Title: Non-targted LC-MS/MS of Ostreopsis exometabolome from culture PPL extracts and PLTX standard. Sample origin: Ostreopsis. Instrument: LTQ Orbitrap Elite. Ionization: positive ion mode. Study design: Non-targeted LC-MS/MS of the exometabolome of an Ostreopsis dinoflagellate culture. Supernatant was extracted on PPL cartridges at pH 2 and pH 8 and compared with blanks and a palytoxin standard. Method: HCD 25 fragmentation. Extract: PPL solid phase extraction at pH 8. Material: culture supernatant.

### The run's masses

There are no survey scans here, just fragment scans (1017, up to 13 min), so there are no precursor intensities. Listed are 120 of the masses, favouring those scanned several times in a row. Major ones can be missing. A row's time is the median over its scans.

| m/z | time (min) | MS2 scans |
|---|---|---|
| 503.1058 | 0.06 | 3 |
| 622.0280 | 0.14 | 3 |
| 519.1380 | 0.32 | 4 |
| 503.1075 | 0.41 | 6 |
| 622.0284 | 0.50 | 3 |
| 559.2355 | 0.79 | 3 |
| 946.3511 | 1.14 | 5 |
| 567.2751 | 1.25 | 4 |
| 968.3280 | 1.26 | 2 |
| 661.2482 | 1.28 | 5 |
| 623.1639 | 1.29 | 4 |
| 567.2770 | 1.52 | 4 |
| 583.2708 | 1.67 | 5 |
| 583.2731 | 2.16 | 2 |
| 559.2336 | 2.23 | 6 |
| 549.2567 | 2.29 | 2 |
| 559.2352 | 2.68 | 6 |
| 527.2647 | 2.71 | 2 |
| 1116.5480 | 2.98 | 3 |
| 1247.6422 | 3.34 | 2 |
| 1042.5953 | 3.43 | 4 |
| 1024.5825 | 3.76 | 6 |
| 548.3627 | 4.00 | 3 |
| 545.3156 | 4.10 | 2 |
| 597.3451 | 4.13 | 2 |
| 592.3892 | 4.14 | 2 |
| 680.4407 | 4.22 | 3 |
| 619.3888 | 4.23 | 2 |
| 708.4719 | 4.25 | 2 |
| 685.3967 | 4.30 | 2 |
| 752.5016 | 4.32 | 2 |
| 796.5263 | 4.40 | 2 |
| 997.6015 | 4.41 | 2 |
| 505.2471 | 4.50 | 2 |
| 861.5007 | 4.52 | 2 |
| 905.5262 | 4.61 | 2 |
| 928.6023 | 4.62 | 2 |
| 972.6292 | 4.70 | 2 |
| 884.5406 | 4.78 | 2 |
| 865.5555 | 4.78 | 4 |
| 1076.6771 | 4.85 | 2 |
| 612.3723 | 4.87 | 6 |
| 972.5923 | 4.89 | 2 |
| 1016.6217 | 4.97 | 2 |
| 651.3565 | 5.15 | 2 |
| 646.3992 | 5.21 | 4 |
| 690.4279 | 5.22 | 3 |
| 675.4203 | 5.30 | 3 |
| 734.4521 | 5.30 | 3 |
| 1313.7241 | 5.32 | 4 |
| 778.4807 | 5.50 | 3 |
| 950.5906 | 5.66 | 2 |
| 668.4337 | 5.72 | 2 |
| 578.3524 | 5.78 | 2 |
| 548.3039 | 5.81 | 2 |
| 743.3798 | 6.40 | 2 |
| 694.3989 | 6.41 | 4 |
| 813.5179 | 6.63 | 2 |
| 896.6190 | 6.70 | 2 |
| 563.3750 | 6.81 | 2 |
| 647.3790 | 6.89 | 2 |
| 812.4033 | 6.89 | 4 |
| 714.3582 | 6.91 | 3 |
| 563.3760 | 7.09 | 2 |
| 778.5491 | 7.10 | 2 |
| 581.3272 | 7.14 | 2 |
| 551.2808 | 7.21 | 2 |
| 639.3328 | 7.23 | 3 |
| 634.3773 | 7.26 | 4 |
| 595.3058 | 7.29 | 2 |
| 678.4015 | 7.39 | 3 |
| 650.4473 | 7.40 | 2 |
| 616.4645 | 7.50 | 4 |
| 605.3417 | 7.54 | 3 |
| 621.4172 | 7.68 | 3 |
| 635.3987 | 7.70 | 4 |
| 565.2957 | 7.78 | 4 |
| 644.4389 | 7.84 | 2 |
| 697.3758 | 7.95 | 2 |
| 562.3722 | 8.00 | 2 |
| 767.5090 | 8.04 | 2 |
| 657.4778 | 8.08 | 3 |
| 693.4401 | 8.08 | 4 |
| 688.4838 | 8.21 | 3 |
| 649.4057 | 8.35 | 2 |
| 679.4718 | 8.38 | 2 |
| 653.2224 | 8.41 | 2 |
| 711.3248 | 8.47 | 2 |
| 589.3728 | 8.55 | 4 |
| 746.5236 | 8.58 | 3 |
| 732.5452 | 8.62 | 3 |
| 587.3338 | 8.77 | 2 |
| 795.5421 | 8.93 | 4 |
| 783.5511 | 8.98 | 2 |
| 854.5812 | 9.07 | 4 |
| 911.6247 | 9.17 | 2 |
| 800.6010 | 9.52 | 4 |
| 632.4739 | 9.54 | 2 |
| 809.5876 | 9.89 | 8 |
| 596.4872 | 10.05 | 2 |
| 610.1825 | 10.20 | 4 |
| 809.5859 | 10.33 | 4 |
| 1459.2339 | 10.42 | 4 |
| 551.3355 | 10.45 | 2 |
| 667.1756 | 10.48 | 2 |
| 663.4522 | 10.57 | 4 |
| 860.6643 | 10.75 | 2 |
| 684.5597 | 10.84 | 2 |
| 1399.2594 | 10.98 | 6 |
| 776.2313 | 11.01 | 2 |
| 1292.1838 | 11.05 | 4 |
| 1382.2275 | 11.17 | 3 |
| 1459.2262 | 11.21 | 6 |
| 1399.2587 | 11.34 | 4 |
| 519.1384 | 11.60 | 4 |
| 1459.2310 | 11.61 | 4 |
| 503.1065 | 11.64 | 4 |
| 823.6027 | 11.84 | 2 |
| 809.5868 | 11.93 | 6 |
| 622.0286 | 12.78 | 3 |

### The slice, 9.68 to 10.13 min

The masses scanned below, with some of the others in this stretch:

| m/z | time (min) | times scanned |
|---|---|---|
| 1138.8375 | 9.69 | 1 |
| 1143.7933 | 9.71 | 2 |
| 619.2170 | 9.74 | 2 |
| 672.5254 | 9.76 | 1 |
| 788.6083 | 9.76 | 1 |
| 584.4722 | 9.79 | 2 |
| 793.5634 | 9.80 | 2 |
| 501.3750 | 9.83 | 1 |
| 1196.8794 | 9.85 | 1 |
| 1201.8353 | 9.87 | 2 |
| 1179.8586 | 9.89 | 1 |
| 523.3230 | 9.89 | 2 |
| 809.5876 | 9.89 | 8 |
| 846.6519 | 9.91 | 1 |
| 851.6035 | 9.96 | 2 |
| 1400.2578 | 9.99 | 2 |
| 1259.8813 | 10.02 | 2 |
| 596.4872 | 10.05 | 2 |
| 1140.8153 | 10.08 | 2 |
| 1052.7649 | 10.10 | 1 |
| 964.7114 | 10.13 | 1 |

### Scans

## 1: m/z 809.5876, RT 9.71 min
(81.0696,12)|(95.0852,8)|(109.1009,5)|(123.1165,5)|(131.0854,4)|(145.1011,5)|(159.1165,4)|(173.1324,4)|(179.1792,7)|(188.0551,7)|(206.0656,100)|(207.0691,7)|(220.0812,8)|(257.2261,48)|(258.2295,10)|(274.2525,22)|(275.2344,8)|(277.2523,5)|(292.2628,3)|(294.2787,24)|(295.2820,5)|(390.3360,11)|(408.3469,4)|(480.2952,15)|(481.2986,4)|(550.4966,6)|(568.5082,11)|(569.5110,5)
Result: By mass alone: 95.0852 C7H11+, 81.0696 C6H9+. Formula: undetermined. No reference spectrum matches.

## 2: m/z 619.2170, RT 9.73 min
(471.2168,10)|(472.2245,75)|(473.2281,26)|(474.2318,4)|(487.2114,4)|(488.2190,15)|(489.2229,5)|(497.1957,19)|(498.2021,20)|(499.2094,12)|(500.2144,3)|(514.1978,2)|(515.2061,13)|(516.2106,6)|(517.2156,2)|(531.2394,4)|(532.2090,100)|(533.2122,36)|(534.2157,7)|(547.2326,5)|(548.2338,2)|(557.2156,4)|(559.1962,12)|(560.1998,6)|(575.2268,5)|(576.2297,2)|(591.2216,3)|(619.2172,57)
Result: Ion formula probably C35H31N4O7+. (p = 0.51).
Fragment ions:
  498.2021: C29H28N3O5+
  547.2326: C33H31N4O4+ (loss of C2O3)
  559.1962: C33H27N4O5+ (loss of C2H4O2)
  575.2268: C34H31N4O5+ (loss of CO2)
  619.2172: precursor

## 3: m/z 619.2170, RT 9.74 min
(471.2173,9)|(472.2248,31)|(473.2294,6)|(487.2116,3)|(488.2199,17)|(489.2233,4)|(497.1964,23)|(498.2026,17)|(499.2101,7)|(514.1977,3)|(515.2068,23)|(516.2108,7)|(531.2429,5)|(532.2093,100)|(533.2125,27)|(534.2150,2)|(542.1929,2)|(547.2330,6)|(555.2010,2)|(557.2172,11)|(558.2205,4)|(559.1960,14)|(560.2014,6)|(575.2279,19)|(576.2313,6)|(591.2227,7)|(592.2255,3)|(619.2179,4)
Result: Ion formula probably C35H31N4O7+. (p = 0.51).
Fragment ions:
  488.2199: C33H30NO3+
  498.2026: C29H28N3O5+
  547.2330: C33H31N4O4+ (loss of C2O3)
  557.2172: C34H29N4O4+ (loss of CH2O3)
  559.1960: C33H27N4O5+ (loss of C2H4O2)
  575.2279: C34H31N4O5+ (loss of CO2)
  591.2227: C34H31N4O6+ (loss of CO)
  619.2179: precursor

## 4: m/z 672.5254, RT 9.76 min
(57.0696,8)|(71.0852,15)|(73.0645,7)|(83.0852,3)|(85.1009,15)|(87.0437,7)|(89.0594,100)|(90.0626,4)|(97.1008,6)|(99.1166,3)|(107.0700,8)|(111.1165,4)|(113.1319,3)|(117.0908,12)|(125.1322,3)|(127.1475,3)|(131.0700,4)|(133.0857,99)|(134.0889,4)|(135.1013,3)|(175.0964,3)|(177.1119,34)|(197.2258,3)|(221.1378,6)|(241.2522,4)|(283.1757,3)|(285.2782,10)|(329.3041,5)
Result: [M+NH4]+ of C34H70O11; a weak lead is CCCCCCCCCCCCCCOCCOCCOCCOCCOCCOCCOCCOCCOCCOCCO or something close to it. (p = 0.58). Class: Organooxygen compounds.
Fragment ions:
  57.0696: C4H9+
  71.0852: C5H11+
  73.0645: C4H9O+
  85.1009: C6H13+
  87.0437: C4H7O2+
  89.0594: C4H9O2+
  97.1008: C7H13+
  107.0700: C4H11O3+
  111.1165: C8H15+
  117.0908: C6H13O2+
  177.1119: C8H17O4+
  221.1378: C10H21O5+
  285.2782: C18H37O2+
  329.3041: C20H41O3+

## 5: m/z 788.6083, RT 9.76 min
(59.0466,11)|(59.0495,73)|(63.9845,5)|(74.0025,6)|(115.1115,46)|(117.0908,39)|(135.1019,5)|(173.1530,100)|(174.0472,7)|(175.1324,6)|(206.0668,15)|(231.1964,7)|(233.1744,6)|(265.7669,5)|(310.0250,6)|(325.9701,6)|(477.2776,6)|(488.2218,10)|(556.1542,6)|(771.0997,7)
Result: C40H86NO13+; most likely C40H82O13 as [M+NH4]+. No structure assigned. (p = 0.78). Class: Organooxygen compounds.
Fragment ions:
  59.0495: C3H7O+
  115.1115: C7H15O+
  117.0908: C6H13O2+
  135.1019: C6H15O3+
  173.1530: C10H21O2+
  175.1324: C9H19O3+
  233.1744: C12H25O4+
Chance of each structure for C40H82O13 [M+NH4]+:
  34% CCCCOCC(C)OCC(C)OCC(C)OCC(C)OCC(C)OCC(C)OCC(C)OCC(C)OCC(C)OCC(C)OCC(C)OCC(C)O
  30% CCCCOC(C)COC(C)COC(C)COC(C)COC(C)COC(C)COC(C)COC(C)COC(C)COC(C)COC(C)COC(C)CO
  36% something else

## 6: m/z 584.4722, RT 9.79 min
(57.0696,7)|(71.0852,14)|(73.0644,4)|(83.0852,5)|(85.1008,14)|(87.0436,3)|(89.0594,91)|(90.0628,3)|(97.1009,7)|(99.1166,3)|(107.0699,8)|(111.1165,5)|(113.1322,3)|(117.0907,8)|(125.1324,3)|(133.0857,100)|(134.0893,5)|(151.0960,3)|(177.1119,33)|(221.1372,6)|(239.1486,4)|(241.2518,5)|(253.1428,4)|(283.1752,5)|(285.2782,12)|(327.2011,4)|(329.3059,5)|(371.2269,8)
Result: [M+NH4]+ of C30H62O9; a weak lead is CCCCCCCCCCCCCCOCCOCCOCCOCCOCCOCCOCCOCCO or something close to it. (p = 0.63). Class: Organooxygen compounds.
Fragment ions:
  57.0696: C4H9+
  71.0852: C5H11+
  73.0644: C4H9O+
  83.0852: C6H11+
  85.1008: C6H13+
  89.0594: C4H9O2+
  97.1009: C7H13+
  107.0699: C4H11O3+
  111.1165: C8H15+
  117.0907: C6H13O2+
  177.1119: C8H17O4+
  221.1372: C10H21O5+
  241.2518: C16H33O+
  253.1428: C14H21O4+
  283.1752: C12H27O7+
  285.2782: C18H37O2+
  371.2269: C16H35O9+

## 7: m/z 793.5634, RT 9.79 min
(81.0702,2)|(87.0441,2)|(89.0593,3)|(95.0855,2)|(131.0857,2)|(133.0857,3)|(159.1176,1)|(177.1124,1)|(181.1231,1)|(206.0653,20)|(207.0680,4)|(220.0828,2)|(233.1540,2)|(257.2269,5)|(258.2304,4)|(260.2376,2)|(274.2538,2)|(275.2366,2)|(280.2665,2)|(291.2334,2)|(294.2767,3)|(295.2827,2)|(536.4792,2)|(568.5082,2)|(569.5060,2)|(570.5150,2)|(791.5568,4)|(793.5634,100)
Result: Appears at about the same time as scan 5, and the two masses fit one molecule, C40H82O13, as [M+NH4]+ there and [M+Na]+ here. That would make the ion C40H82NaO13+.

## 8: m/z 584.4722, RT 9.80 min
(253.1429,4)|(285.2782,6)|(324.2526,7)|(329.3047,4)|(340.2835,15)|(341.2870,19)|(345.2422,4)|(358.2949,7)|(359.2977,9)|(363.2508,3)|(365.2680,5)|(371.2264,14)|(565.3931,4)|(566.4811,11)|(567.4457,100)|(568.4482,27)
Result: [M+NH4]+ of C30H62O9; a weak lead is CCCCCCCCCCCCCCOCCOCCOCCOCCOCCOCCOCCOCCO or something close to it. (p = 0.59). Class: Organooxygen compounds. This scan alone may not settle the call.
Fragment ions:
  253.1429: C14H21O4+
  285.2782: C18H37O2+
  371.2264: C16H35O9+
  567.4457: C30H63O9+ (loss of NH3)

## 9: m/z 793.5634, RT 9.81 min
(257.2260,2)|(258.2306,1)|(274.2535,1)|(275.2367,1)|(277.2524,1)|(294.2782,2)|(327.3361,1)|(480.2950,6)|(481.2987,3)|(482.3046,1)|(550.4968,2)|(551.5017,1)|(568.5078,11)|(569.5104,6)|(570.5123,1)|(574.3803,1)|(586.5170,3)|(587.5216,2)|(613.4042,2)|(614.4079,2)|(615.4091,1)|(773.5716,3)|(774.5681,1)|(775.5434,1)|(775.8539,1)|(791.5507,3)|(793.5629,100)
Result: Appears at about the same time as scan 5, and together they fit one molecule, C40H82O13, as [M+NH4]+ there and [M+Na]+ here. So this ion is probably C40H82NaO13+.

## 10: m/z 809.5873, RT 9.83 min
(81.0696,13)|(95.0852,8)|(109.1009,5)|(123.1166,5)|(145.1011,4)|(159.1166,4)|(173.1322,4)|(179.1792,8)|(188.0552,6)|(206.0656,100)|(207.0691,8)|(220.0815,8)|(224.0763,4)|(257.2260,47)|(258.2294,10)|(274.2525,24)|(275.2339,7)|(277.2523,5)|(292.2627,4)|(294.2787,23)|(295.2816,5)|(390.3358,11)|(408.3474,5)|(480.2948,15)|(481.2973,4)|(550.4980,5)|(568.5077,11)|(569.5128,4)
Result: By mass alone: 123.1166 C9H15+, 109.1009 C8H13+, 95.0852 C7H11+, 81.0696 C6H9+. Formula: undetermined. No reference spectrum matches.

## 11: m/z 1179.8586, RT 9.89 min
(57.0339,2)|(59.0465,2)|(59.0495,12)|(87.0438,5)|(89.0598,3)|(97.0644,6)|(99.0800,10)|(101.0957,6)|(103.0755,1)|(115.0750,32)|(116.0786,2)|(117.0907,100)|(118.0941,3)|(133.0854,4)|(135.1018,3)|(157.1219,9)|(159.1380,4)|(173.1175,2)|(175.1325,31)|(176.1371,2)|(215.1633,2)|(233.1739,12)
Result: [M+H]+ of C60H122O21; a weak lead is CC(O)COC(C)COC(C)COC(C)COC(C)COC(C)COC(C)COC(C)COC(C)COC(C)COC(C)COC(C)COC(C)COC(C)COC(C)COC(C)COC(C)COC(C)COC(C)COC(C)CO or something close to it. (p = 0.51). Class: Organooxygen compounds.
Fragment ions:
  59.0495: C3H7O+
  87.0438: C4H7O2+
  97.0644: C6H9O+
  99.0800: C6H11O+
  101.0957: C6H13O+
  115.0750: C6H11O2+
  117.0907: C6H13O2+
  157.1219: C9H17O2+
  159.1380: C9H19O2+
  175.1325: C9H19O3+
  233.1739: C12H25O4+
Chance of each structure for C60H122O21 [M+H]+:
  36% CC(O)COC(C)COC(C)COC(C)COC(C)COC(C)COC(C)COC(C)COC(C)COC(C)COC(C)COC(C)COC(C)COC(C)COC(C)COC(C)COC(C)COC(C)COC(C)COC(C)CO
  64% something else

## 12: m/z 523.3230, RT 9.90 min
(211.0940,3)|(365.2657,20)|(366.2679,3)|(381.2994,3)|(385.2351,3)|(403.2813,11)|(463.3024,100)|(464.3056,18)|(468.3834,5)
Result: [M+Na]+ of C27H48O8; a weak lead is 2,3-diacetyloxypropyl 12-acetyloxyoctadecanoate, CCCCCCC(CCCCCCCCCCC(=O)OCC(COC(C)=O)OC(C)=O)OC(C)=O or something close to it. (p = 0.52).
Fragment ions:
  365.2657: C20H38NaO4+
  403.2813: C23H40NaO4+
  463.3024: C25H44NaO6+ (loss of C2H4O2)
Chance of each structure for C27H48O8 [M+Na]+:
  37% 2,3-diacetyloxypropyl 12-acetyloxyoctadecanoate, CCCCCCC(CCCCCCCCCCC(=O)OCC(COC(C)=O)OC(C)=O)OC(C)=O
  7% 1,3-diacetyloxypropan-2-yl 12-acetyloxyoctadecanoate, CCCCCCC(CCCCCCCCCCC(=O)OC(COC(C)=O)COC(C)=O)OC(C)=O
  6% CCCCCCCC(CCCCCCCCCC(=O)OCC(COC(C)=O)OC(C)=O)OC(C)=O
  3% 2,3-diacetyloxypropyl 3-acetyloxyoctadecanoate, CCCCCCCCCCCCCCCC(CC(=O)OCC(COC(C)=O)OC(C)=O)OC(C)=O
  47% something else

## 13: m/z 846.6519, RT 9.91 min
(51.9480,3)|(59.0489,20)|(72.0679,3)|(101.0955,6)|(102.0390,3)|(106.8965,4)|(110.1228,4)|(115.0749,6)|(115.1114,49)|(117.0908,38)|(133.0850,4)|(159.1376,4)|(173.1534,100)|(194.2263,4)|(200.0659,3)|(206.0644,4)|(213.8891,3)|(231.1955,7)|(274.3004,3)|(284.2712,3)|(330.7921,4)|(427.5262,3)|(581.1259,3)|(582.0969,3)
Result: C43H92NO14+; most likely C43H88O14 as [M+NH4]+. No structure assigned. (p = 0.81). Class: Organooxygen compounds.
Fragment ions:
  59.0489: C3H7O+
  101.0955: C6H13O+
  115.0749: C6H11O2+
  115.1114: C7H15O+
  117.0908: C6H13O2+
  173.1534: C10H21O2+
  231.1955: C13H27O3+
Chance of each structure for C43H88O14 [M+NH4]+:
  17% CCCCOCC(C)OCC(C)OCC(C)OCC(C)OCC(C)OCC(C)OCC(C)OCC(C)OCC(C)OCC(C)OCC(C)OCC(C)OCC(C)O (in silico)
  9% CCCCOC(C)COC(C)COC(C)COC(C)COC(C)COC(C)COC(C)COC(C)COC(C)COC(C)COC(C)COC(C)COC(C)CO
  74% something else

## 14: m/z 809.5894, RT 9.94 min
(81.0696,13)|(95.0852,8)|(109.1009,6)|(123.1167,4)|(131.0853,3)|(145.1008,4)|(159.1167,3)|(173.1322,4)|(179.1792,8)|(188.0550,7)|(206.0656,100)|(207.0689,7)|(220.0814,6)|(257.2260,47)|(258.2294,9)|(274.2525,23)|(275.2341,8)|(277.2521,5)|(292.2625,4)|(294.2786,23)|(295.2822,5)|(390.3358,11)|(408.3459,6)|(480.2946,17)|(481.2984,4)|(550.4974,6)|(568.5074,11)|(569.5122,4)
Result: By mass alone: 109.1009 C8H13+, 95.0852 C7H11+, 81.0696 C6H9+. Formula: undetermined. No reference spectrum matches.

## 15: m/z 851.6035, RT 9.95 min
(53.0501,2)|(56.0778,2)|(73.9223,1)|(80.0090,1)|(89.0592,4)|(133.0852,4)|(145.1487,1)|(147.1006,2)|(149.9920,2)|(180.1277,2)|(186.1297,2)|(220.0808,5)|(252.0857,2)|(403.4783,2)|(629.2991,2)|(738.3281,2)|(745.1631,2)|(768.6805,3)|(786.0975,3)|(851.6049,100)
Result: Ion formula probably C43H88NaO14+. Another ion of the same compound would help confirm this.

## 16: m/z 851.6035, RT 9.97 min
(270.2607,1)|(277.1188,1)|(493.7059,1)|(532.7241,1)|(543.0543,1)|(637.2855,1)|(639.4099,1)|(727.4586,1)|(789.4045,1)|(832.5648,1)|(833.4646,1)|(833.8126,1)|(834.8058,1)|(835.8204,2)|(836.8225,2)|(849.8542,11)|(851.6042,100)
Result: Ion formula probably C43H88NaO14+. Another ion of the same compound would help confirm this.

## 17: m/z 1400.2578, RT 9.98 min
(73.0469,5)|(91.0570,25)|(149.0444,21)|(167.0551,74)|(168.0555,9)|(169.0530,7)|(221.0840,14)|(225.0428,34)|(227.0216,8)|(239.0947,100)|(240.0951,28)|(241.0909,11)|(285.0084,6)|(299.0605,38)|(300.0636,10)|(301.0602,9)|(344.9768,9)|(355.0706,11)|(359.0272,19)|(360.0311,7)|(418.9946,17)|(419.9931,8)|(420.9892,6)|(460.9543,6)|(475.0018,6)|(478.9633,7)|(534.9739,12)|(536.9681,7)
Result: Reads as siloxane background ion. (p = 0.95)

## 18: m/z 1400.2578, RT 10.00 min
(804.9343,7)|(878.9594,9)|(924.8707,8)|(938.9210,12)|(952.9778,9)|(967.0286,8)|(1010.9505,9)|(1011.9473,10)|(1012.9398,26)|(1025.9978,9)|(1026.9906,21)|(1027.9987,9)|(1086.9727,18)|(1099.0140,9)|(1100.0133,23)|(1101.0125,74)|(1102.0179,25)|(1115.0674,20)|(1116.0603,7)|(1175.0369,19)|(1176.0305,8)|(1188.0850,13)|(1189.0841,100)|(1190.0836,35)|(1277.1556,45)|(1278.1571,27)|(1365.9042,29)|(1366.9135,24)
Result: Reads as siloxane background ion. This scan alone may not settle the call. (p = 0.93)

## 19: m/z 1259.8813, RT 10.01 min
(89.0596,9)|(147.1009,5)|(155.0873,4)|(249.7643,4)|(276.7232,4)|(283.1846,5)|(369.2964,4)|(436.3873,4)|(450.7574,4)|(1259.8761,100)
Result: Likely CC(O)COC(C)COC(C)COC(C)COC(C)COC(C)COC(C)COC(C)COC(C)COC(C)COC(C)COC(C)COC(C)COC(C)COC(C)COC(C)COC(C)COC(C)COC(C)COC(C)COC(C)CO (C63H128O22, [M+Na]+). Another ion of the same compound would help confirm this. (p = 0.71).
Fragment ions:
  89.0596: C4H9O2+ from *COC(C)CO
  147.1009: C7H15O3+ from *COC(C)COC(C)CO
  369.2964: C20H42NaO4+
  1259.8761: precursor

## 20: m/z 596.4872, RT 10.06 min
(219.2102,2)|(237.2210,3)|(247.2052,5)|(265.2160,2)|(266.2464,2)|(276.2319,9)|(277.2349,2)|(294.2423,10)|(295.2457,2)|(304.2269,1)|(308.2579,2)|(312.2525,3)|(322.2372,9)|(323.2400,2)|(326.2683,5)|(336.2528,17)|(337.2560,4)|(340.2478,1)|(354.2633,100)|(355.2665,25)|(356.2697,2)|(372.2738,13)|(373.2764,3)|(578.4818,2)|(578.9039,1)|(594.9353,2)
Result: Ion formula probably C35H66NO6+. (p = 0.83).
Fragment ions:
  247.2052: C17H27O+
  276.2319: C18H30NO+
  294.2423: C18H32NO2+
  322.2372: C19H32NO3+
  326.2683: C19H36NO3+
  336.2528: C20H34NO3+
  354.2633: C20H36NO4+
  372.2738: C20H38NO5+

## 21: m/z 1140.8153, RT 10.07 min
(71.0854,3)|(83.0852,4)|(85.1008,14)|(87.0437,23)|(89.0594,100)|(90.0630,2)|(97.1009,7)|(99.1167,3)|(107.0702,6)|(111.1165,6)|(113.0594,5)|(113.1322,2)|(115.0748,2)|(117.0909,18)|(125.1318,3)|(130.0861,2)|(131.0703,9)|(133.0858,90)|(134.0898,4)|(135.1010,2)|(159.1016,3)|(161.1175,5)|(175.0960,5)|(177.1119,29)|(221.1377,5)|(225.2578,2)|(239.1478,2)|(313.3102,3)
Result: [M+NH4]+ of C56H114O21; a weak lead is Polyethylene glycol cetyl ether, CCCCCCCCCCCCCCCCOCCOCCOCCOCCOCCOCCOCCOCCOCCOCCOCCOCCOCCOCCOCCOCCOCCOCCOCCOCCO or something close to it. (p = 0.51).
Fragment ions:
  85.1008: C6H13+
  87.0437: C4H7O2+
  89.0594: C4H9O2+
  97.1009: C7H13+
  107.0702: C4H11O3+
  111.1165: C8H15+
  113.0594: C6H9O2+
  117.0909: C6H13O2+
  131.0703: C6H11O3+
  161.1175: C8H17O3+
  175.0960: C8H15O4+
  177.1119: C8H17O4+
  221.1377: C10H21O5+
Chance of each structure for C56H114O21 [M+NH4]+:
  37% Polyethylene glycol cetyl ether, CCCCCCCCCCCCCCCCOCCOCCOCCOCCOCCOCCOCCOCCOCCOCCOCCOCCOCCOCCOCCOCCOCCOCCOCCOCCO
  63% something else

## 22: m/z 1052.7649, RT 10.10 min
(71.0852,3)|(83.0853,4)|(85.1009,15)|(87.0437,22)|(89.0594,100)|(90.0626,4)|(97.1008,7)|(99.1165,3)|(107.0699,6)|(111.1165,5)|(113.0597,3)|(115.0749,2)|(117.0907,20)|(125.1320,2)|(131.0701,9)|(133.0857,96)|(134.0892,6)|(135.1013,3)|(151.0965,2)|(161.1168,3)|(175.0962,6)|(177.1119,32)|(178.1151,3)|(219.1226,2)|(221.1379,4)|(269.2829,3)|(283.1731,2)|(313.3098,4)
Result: [M+NH4]+ of C52H106O19; a weak lead is CCCCCCCCCCCCCCCCOCCOCCOCCOCCOCCOCCOCCOCCOCCOCCOCCOCCOCCOCCOCCOCCOCCOCCO or something close to it. (p = 0.68). Class: Organooxygen compounds.
Fragment ions:
  83.0853: C6H11+
  85.1009: C6H13+
  87.0437: C4H7O2+
  89.0594: C4H9O2+
  97.1008: C7H13+
  107.0699: C4H11O3+
  111.1165: C8H15+
  117.0907: C6H13O2+
  131.0701: C6H11O3+
  175.0962: C8H15O4+
  177.1119: C8H17O4+
  221.1379: C10H21O5+
  313.3098: C20H41O2+

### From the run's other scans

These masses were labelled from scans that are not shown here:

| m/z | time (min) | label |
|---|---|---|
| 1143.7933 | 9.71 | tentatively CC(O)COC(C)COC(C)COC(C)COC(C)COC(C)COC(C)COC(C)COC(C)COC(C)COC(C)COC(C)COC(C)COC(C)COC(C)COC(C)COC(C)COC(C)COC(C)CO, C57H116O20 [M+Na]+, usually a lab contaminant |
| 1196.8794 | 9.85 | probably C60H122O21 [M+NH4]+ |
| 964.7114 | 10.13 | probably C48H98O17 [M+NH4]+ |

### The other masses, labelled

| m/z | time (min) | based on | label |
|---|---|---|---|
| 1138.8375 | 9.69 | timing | probably [M+NH4]+ of the molecule that gives 1143.7933 (C57H116O20), usually a lab contaminant |
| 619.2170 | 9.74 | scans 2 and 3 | tentatively C35H31N4O7+ |
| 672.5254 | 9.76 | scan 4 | tentatively CCCCCCCCCCCCCCOCCOCCOCCOCCOCCOCCOCCOCCOCCOCCO or an isomer, C34H70O11 [M+NH4]+, usually a lab contaminant |
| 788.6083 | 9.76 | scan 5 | probably C40H82O13 [M+NH4]+ |
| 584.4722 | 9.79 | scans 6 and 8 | tentatively CCCCCCCCCCCCCCOCCOCCOCCOCCOCCOCCOCCOCCO or an isomer, C30H62O9 [M+NH4]+, usually a lab contaminant |
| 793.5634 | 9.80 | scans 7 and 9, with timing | probably [M+Na]+ of the molecule that gives 788.6083 (C40H82O13) |
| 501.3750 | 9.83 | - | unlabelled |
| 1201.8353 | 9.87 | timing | probably [M+Na]+ of the molecule that gives 1196.8794 (C60H122O21) |
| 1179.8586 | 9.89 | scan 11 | tentatively CC(O)COC(C)COC(C)COC(C)COC(C)COC(C)COC(C)COC(C)COC(C)COC(C)COC(C)COC(C)COC(C)COC(C)COC(C)COC(C)COC(C)COC(C)COC(C)COC(C)CO or an isomer, C60H122O21 [M+H]+, usually a lab contaminant |
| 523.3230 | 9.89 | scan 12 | tentatively 2,3-diacetyloxypropyl 12-acetyloxyoctadecanoate or an isomer, C27H48O8 [M+Na]+ |
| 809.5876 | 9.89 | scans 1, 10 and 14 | unlabelled |
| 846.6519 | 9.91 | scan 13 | probably C43H88O14 [M+NH4]+ |
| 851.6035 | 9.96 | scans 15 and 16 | tentatively C43H88NaO14+ |
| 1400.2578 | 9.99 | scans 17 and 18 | probably a siloxane background ion |
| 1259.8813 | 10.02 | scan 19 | likely CC(O)COC(C)COC(C)COC(C)COC(C)COC(C)COC(C)COC(C)COC(C)COC(C)COC(C)COC(C)COC(C)COC(C)COC(C)COC(C)COC(C)COC(C)COC(C)COC(C)COC(C)CO, C63H128O22 [M+Na]+, usually a lab contaminant |
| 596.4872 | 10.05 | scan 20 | tentatively C35H66NO6+ |
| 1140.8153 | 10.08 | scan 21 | tentatively Polyethylene glycol cetyl ether or an isomer, C56H114O21 [M+NH4]+, usually a lab contaminant |
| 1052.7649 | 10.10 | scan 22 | tentatively CCCCCCCCCCCCCCCCOCCOCCOCCOCCOCCOCCOCCOCCOCCOCCOCCOCCOCCOCCOCCOCCOCCOCCO or an isomer, C52H106O19 [M+NH4]+, usually a lab contaminant |

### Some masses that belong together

- At 9.71 min, 2 masses probably come from one molecule, tentatively CC(O)COC(C)COC(C)COC(C)COC(C)COC(C)COC(C)COC(C)COC(C)COC(C)COC(C)COC(C)COC(C)COC(C)COC(C)COC(C)COC(C)COC(C)COC(C)CO (C57H116O20), usually a lab contaminant: 1143.7933 [M+Na]+ and 1138.8375 [M+NH4]+.
- At 9.76 min, 2 masses probably come from one molecule, C40H82O13: 788.6083 [M+NH4]+ and 793.5634 [M+Na]+.
- At 9.85 min, 2 masses probably come from one molecule, C60H122O21: 1196.8794 [M+NH4]+ and 1201.8353 [M+Na]+.